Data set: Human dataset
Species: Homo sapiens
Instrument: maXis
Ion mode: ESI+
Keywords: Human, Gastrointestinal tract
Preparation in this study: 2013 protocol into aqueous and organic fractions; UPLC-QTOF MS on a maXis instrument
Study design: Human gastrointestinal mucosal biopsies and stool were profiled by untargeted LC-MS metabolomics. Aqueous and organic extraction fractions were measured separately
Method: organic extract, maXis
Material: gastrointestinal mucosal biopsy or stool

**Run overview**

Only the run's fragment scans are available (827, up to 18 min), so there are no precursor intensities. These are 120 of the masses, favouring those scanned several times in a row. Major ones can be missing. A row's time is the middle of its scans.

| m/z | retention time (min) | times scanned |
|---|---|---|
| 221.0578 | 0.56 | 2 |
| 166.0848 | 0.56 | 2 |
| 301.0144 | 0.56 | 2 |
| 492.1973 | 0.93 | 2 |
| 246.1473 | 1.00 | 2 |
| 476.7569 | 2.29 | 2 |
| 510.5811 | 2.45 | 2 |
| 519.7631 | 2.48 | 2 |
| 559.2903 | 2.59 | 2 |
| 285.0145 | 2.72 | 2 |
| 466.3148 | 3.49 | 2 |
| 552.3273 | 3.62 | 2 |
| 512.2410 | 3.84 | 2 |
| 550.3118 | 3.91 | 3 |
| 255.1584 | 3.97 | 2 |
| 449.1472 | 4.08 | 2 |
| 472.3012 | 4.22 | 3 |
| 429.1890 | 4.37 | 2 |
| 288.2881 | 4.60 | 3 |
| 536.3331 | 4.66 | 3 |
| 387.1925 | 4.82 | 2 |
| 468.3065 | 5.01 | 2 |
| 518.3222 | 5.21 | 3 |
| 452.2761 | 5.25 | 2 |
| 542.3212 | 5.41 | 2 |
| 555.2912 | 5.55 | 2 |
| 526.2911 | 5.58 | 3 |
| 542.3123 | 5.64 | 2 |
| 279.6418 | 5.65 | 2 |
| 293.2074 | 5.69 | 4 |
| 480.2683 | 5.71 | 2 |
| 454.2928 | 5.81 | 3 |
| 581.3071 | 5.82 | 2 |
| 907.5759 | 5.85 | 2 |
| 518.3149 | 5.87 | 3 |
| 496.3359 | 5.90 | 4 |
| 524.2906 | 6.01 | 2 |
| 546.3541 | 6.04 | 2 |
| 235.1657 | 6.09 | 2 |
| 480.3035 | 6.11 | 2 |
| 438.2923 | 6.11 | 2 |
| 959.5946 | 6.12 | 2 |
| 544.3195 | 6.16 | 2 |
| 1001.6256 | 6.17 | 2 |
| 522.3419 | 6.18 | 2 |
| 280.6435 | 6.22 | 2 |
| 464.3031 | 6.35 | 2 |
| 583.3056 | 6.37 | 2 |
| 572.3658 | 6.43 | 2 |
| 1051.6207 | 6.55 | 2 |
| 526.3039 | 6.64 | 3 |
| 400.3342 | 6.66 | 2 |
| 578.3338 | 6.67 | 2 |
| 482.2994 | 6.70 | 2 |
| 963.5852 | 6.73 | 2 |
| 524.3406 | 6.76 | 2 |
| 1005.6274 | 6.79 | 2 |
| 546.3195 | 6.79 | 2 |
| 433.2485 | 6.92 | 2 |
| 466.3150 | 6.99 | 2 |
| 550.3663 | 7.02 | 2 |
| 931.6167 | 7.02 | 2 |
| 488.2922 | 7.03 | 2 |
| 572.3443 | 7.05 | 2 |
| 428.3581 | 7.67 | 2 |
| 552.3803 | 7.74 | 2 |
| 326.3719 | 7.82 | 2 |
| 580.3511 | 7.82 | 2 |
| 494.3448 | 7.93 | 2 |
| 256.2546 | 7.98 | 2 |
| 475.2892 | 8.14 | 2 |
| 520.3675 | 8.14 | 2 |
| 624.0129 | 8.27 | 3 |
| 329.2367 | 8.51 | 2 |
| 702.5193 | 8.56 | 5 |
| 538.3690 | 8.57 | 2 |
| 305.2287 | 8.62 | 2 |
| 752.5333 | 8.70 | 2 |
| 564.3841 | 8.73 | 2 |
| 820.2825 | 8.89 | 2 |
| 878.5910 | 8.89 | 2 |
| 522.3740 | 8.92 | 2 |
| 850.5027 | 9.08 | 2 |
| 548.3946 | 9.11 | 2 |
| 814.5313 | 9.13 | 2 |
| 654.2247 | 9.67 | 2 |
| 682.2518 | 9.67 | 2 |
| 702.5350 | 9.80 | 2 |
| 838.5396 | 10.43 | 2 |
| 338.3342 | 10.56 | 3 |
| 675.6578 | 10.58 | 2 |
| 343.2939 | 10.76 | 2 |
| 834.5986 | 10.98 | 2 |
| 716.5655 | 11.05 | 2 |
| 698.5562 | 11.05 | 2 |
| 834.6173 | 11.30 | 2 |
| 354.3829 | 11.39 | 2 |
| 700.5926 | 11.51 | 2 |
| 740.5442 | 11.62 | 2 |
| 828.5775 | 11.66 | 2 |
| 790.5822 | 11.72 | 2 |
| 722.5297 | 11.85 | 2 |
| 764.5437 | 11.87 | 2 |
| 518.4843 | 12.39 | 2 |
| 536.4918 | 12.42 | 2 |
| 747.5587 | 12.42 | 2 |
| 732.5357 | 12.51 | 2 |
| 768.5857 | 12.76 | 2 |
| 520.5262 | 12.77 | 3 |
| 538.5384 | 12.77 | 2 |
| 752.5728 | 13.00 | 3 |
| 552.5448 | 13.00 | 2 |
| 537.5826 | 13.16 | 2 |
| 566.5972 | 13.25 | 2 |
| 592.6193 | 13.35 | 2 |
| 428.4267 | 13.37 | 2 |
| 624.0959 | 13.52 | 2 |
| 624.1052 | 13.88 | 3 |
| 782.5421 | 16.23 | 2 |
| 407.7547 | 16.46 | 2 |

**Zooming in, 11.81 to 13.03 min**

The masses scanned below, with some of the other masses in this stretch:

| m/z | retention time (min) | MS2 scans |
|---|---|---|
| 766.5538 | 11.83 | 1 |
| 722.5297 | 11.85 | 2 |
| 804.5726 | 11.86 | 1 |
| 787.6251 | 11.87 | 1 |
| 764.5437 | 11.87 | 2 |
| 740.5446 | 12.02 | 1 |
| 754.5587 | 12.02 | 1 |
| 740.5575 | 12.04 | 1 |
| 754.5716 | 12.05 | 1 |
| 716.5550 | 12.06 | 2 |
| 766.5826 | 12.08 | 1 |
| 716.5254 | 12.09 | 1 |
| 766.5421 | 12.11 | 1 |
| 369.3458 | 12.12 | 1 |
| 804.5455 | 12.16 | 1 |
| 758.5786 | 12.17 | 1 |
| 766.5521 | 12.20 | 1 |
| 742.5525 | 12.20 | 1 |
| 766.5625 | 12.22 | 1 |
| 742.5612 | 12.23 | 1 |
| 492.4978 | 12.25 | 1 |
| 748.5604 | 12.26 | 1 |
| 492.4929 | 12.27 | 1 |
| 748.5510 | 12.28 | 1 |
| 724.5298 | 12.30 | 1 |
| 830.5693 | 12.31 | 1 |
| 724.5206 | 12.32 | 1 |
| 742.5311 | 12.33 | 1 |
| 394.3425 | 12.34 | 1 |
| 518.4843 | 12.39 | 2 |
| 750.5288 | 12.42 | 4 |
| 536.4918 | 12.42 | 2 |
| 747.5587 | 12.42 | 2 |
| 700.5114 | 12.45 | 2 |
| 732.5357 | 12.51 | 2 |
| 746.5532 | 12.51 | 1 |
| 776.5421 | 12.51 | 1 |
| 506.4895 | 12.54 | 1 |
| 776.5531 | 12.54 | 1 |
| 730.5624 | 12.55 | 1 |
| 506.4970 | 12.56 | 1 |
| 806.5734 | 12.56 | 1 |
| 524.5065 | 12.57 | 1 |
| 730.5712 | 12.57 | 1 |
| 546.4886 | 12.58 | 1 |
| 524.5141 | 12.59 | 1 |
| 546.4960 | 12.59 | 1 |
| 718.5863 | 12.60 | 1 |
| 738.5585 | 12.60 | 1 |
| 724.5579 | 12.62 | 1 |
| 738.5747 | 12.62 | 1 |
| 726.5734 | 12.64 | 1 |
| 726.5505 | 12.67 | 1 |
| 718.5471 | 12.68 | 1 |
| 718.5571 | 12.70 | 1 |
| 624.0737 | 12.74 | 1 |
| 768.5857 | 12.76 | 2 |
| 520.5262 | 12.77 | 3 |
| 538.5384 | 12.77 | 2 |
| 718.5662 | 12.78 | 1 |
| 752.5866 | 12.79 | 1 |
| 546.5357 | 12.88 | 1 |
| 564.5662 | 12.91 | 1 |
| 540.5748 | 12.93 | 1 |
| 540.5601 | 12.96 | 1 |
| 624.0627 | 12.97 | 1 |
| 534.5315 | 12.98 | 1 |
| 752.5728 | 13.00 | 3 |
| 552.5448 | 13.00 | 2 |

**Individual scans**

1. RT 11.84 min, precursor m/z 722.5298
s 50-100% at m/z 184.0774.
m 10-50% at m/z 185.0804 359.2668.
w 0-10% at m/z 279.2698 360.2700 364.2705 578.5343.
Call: Tentative composition C38H77NO9P+.

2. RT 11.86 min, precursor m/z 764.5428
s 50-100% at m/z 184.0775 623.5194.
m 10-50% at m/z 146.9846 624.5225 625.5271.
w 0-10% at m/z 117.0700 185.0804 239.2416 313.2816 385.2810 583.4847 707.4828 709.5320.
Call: Tentative composition C40H79NO10P+. A better scan would help confirm this.
Peak formulas, by exact mass:
  709.5320 C38H78O9P+ (loss of C2HNO)
  707.4828 C37H72O10P+ (loss of C3H7N)
  623.5194 C38H71O6+
  146.9846 C4H4O4P+
  117.0700 C9H9+

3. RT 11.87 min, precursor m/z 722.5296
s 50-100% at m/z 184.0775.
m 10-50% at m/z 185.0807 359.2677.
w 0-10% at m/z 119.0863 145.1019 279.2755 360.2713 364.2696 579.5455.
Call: Tentative composition C38H77NO9P+.

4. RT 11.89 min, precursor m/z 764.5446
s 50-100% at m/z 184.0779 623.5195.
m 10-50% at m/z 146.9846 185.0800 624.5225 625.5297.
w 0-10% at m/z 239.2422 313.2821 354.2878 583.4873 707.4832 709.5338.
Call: Tentative composition C40H79NO10P+. A better scan would help confirm this.
Peak formulas, by exact mass:
  709.5338 C38H78O9P+ (loss of C2HNO)
  707.4832 C37H72O10P+ (loss of C3H7N)
  625.5297 C38H74O4P+
  623.5195 C38H71O6+
  583.4873 C35H67O6+
  146.9846 C4H4O4P+

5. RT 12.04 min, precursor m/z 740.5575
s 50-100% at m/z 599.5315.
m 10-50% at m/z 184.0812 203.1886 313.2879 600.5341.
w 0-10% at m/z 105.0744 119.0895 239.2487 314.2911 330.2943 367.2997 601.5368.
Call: Ion C42H79NO7P+, likely [M+H]+ of C42H78NO7P; structure open.
Peak formulas, by exact mass:
  367.2997 C26H39O+
  313.2879 C23H37+

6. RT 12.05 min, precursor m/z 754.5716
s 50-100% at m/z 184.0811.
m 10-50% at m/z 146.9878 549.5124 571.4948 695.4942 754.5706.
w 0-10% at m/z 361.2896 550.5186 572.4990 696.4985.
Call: Tentative composition C43H81NO7P+. A better scan would help confirm this.

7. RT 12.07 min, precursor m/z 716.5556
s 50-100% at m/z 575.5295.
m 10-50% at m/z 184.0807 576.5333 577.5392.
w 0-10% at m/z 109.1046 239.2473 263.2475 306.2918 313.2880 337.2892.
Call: No confident formula. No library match. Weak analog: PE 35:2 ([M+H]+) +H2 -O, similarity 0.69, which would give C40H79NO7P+.

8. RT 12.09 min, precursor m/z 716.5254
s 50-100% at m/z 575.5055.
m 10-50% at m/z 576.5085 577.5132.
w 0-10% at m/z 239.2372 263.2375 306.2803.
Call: The ion is C39H75NO8P+.

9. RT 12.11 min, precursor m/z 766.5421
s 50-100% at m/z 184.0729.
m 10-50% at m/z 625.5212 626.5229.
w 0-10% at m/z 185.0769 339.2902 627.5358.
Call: Tentative composition C43H77NO8P+. A better scan would help confirm this.
Peak formulas, by exact mass:
  627.5358 C41H71O4+
  626.5229 C37H73NO4P+

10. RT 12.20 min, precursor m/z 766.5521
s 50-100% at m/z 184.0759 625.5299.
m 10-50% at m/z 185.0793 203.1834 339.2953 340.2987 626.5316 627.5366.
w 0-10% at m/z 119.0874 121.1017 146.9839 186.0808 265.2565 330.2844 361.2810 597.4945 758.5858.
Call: Tentative composition C40H81NO10P+. A better scan would help confirm this.
Peak formulas, by exact mass:
  625.5299 C38H74O4P+
  597.4945 C36H70O4P+
  146.9839 C4H4O4P+
  121.1017 C9H13+

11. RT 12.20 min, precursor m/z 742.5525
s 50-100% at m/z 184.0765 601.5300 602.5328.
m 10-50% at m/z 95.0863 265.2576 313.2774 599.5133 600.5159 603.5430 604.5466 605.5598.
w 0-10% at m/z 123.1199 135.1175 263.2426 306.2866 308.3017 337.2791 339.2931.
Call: Mass differences fit C2H8NO4P to 601.5300. Small ions: 95.0863 C7H11+. No confident formula. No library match.

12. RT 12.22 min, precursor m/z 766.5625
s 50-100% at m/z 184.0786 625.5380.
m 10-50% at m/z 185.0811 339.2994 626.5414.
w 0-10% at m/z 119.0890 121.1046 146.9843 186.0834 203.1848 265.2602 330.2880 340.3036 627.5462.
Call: Tentative composition C40H81NO10P+. A better scan would help confirm this. Much of the strong signal is not assigned to this ion.

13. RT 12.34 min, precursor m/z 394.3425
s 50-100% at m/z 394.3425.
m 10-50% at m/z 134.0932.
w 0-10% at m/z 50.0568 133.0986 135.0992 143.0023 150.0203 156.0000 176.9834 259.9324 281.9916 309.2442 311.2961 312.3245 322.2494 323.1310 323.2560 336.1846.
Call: The ion is C28H44N+. A better scan would help confirm this.

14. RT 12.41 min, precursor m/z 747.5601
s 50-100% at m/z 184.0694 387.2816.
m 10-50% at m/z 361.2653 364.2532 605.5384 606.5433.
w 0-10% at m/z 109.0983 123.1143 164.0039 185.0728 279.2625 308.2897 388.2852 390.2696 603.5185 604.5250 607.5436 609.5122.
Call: Tentative composition C40H80N2O8P+. A better scan would help confirm this.
Peak formulas, by exact mass:
  604.5250 C38H70NO4+

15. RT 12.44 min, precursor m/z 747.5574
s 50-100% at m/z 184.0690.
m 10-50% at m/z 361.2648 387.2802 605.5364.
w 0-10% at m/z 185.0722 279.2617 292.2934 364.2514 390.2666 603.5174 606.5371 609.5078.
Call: Tentative composition C40H80N2O8P+. A better scan would help confirm this.

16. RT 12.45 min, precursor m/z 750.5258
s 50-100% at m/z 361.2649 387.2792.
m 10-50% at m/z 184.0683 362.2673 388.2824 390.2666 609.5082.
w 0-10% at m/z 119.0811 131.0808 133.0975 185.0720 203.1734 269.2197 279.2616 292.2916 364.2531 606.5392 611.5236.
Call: Mass differences fit C2H8NO4P to 609.5082. No confident formula. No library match.

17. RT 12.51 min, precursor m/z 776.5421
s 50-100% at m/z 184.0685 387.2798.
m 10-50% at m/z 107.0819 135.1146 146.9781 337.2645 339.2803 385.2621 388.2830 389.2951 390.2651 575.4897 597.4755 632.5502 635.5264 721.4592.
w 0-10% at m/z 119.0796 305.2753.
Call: Tentative composition C41H79NO10P+.
Peak formulas, by exact mass:
  635.5264 C39H71O6+

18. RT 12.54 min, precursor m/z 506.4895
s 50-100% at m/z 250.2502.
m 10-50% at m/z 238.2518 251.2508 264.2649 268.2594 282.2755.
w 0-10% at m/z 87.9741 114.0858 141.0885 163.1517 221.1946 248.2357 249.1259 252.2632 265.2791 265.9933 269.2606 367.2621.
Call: Likely the lipid Cer 33:1;O2 (C33H65NO3, [M+H-H2O]+).
Peak formulas, by exact mass:
  282.2755 C18H36NO+
  264.2649 C18H34N+
  250.2502 C17H32N+
  248.2357 C17H30N+
  238.2518 C16H32N+

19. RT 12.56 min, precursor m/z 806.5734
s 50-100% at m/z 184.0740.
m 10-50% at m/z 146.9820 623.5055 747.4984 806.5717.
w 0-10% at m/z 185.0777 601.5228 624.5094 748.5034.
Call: Ion C46H81NO8P+, likely [M+H]+ of C46H80NO8P; structure open. A better scan would help confirm this.
Peak formulas, by exact mass:
  806.5717 C46H81NO8P+ (precursor)
  747.4984 C43H72O8P+ (loss of C3H9N)
  146.9820 C4H4O4P+

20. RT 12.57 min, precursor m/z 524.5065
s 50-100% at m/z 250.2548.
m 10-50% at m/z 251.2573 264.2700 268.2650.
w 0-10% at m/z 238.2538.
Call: Tentative composition C33H66NO3+. Another ion of the same compound would help confirm this.

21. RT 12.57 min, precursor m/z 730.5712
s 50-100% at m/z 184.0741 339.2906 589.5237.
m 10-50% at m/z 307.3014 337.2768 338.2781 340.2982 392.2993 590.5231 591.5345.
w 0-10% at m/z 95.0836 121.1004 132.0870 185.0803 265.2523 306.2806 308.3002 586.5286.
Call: Tentative composition C41H81NO7P+. Likely class: Glycerophospholipids.
Peak formulas, by exact mass:
  591.5345 C38H71O4+
  590.5231 C34H73NO4P+
  586.5286 C35H73NO3P+
  340.2982 C24H38N+
  265.2523 C18H33O+
  121.1004 C9H13+

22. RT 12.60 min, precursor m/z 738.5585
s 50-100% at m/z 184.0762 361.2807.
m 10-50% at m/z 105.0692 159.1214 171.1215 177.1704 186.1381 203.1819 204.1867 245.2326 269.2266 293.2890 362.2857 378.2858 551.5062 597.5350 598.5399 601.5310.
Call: Mass differences fit C2H8NO4P to 597.5350. Small ions: 105.0692 C8H9+. No confident formula. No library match.

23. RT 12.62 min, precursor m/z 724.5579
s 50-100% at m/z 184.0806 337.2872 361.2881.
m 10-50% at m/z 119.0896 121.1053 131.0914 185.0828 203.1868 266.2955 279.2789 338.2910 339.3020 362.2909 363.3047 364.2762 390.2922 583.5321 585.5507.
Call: No confident formula. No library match.

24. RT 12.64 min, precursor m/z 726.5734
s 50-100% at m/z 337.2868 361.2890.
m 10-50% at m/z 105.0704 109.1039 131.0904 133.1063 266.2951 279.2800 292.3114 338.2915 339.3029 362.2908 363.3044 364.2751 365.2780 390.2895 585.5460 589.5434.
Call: Small ions: 105.0704 C8H9+. No confident formula. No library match.

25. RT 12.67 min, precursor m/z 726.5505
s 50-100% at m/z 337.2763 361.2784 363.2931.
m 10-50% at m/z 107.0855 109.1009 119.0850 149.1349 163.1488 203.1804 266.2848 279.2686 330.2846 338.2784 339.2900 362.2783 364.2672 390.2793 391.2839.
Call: Tentative composition C41H76NO9+. A better scan would help confirm this.
Peak formulas, by exact mass:
  391.2839 C24H39O4+
  390.2793 C27H36NO+
  364.2672 C18H38NO6+
  279.2686 C19H35O+
  266.2848 C18H36N+
  119.0850 C9H11+
  109.1009 C8H13+
  107.0855 C8H11+

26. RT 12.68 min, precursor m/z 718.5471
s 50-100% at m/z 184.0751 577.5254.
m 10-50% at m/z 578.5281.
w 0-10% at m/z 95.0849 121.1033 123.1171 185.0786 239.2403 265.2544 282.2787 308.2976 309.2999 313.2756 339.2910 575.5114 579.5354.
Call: Mass differences fit C2H8NO4P to 577.5254. Small ions: 95.0849 C7H11+. No confident formula. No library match.

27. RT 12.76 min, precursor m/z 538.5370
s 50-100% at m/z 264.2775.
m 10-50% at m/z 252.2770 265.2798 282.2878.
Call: Formula candidates: C38H68N+ 0.30. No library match.

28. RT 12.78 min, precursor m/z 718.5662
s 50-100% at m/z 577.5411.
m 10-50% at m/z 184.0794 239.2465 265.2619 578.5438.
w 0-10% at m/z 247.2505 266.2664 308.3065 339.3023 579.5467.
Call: Likely the lipid PC O-32:1 (C40H80NO7P, [M+H]+). A better scan would help confirm this.
Peak formulas, by exact mass:
  339.3023 C25H39+

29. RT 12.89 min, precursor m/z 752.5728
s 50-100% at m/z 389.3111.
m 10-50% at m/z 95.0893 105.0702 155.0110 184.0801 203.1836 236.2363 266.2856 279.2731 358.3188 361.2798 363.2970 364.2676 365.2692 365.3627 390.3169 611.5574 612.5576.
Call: Small ions: 105.0702 C8H9+. No confident formula. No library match.

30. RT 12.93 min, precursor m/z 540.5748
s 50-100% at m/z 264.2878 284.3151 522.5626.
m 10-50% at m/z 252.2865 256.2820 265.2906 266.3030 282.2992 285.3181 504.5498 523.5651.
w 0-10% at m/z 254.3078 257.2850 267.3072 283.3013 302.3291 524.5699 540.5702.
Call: Mass differences fit H2O to 522.5626, 2 H2O to 504.5498. No confident formula. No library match.

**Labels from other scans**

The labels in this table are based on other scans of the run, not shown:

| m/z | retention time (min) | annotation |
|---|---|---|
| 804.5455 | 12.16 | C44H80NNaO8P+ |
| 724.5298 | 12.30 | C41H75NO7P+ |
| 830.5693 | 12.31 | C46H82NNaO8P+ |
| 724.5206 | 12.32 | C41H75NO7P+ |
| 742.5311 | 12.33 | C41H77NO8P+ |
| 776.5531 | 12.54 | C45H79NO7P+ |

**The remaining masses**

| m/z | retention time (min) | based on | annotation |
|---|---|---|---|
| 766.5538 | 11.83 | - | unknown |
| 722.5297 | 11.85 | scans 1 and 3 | tentatively C38H77NO9P+ |
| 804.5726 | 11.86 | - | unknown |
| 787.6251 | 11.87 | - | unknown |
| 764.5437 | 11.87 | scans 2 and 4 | tentatively C40H79NO10P+ |
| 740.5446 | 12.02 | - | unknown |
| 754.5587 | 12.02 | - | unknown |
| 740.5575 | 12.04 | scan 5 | probably C42H78NO7P [M+H]+ |
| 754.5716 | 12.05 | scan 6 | tentatively C43H81NO7P+ |
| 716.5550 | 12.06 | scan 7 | unknown |
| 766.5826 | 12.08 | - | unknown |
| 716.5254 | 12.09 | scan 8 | probably C39H75NO8P+ |
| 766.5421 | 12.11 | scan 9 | tentatively C43H77NO8P+ |
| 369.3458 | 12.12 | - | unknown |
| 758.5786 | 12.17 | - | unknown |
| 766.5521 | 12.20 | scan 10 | tentatively C40H81NO10P+ |
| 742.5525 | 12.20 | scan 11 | unknown |
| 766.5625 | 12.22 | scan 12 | tentatively C40H81NO10P+ (the spectrum may be mixed) |
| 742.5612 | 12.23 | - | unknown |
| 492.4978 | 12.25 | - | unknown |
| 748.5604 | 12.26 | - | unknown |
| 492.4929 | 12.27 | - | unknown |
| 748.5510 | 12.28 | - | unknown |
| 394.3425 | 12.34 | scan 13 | probably C28H44N+ |
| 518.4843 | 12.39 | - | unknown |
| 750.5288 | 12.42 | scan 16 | unknown |
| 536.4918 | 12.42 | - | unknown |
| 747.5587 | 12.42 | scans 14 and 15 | tentatively C40H80N2O8P+ |
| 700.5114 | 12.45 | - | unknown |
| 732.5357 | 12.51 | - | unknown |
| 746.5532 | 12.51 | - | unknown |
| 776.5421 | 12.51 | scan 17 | tentatively C41H79NO10P+ |
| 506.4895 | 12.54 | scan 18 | likely Cer 33:1;O2, C33H65NO3 [M+H-H2O]+ |
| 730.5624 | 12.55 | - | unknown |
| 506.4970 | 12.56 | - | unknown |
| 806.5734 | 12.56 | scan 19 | probably C46H80NO8P [M+H]+ |
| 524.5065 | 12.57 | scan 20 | tentatively C33H66NO3+ |
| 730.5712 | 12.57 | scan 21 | tentatively C41H81NO7P+ |
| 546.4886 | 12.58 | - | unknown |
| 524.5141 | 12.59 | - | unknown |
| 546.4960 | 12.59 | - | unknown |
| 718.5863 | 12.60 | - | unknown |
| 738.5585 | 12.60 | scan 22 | unknown |
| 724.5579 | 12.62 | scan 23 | unknown |
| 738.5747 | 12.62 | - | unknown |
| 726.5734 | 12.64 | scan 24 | unknown |
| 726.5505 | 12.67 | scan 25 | tentatively C41H76NO9+ |
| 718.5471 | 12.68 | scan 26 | unknown |
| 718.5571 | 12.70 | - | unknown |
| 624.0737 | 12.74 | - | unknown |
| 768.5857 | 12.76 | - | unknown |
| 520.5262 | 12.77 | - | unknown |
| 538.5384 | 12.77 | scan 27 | unknown |
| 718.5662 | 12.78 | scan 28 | likely PC O-32:1, C40H80NO7P [M+H]+ |
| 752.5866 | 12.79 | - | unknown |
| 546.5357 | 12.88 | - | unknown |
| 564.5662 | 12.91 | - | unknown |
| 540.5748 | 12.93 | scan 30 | unknown |
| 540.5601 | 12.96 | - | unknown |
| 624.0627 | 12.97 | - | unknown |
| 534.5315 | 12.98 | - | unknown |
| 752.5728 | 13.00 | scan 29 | unknown |
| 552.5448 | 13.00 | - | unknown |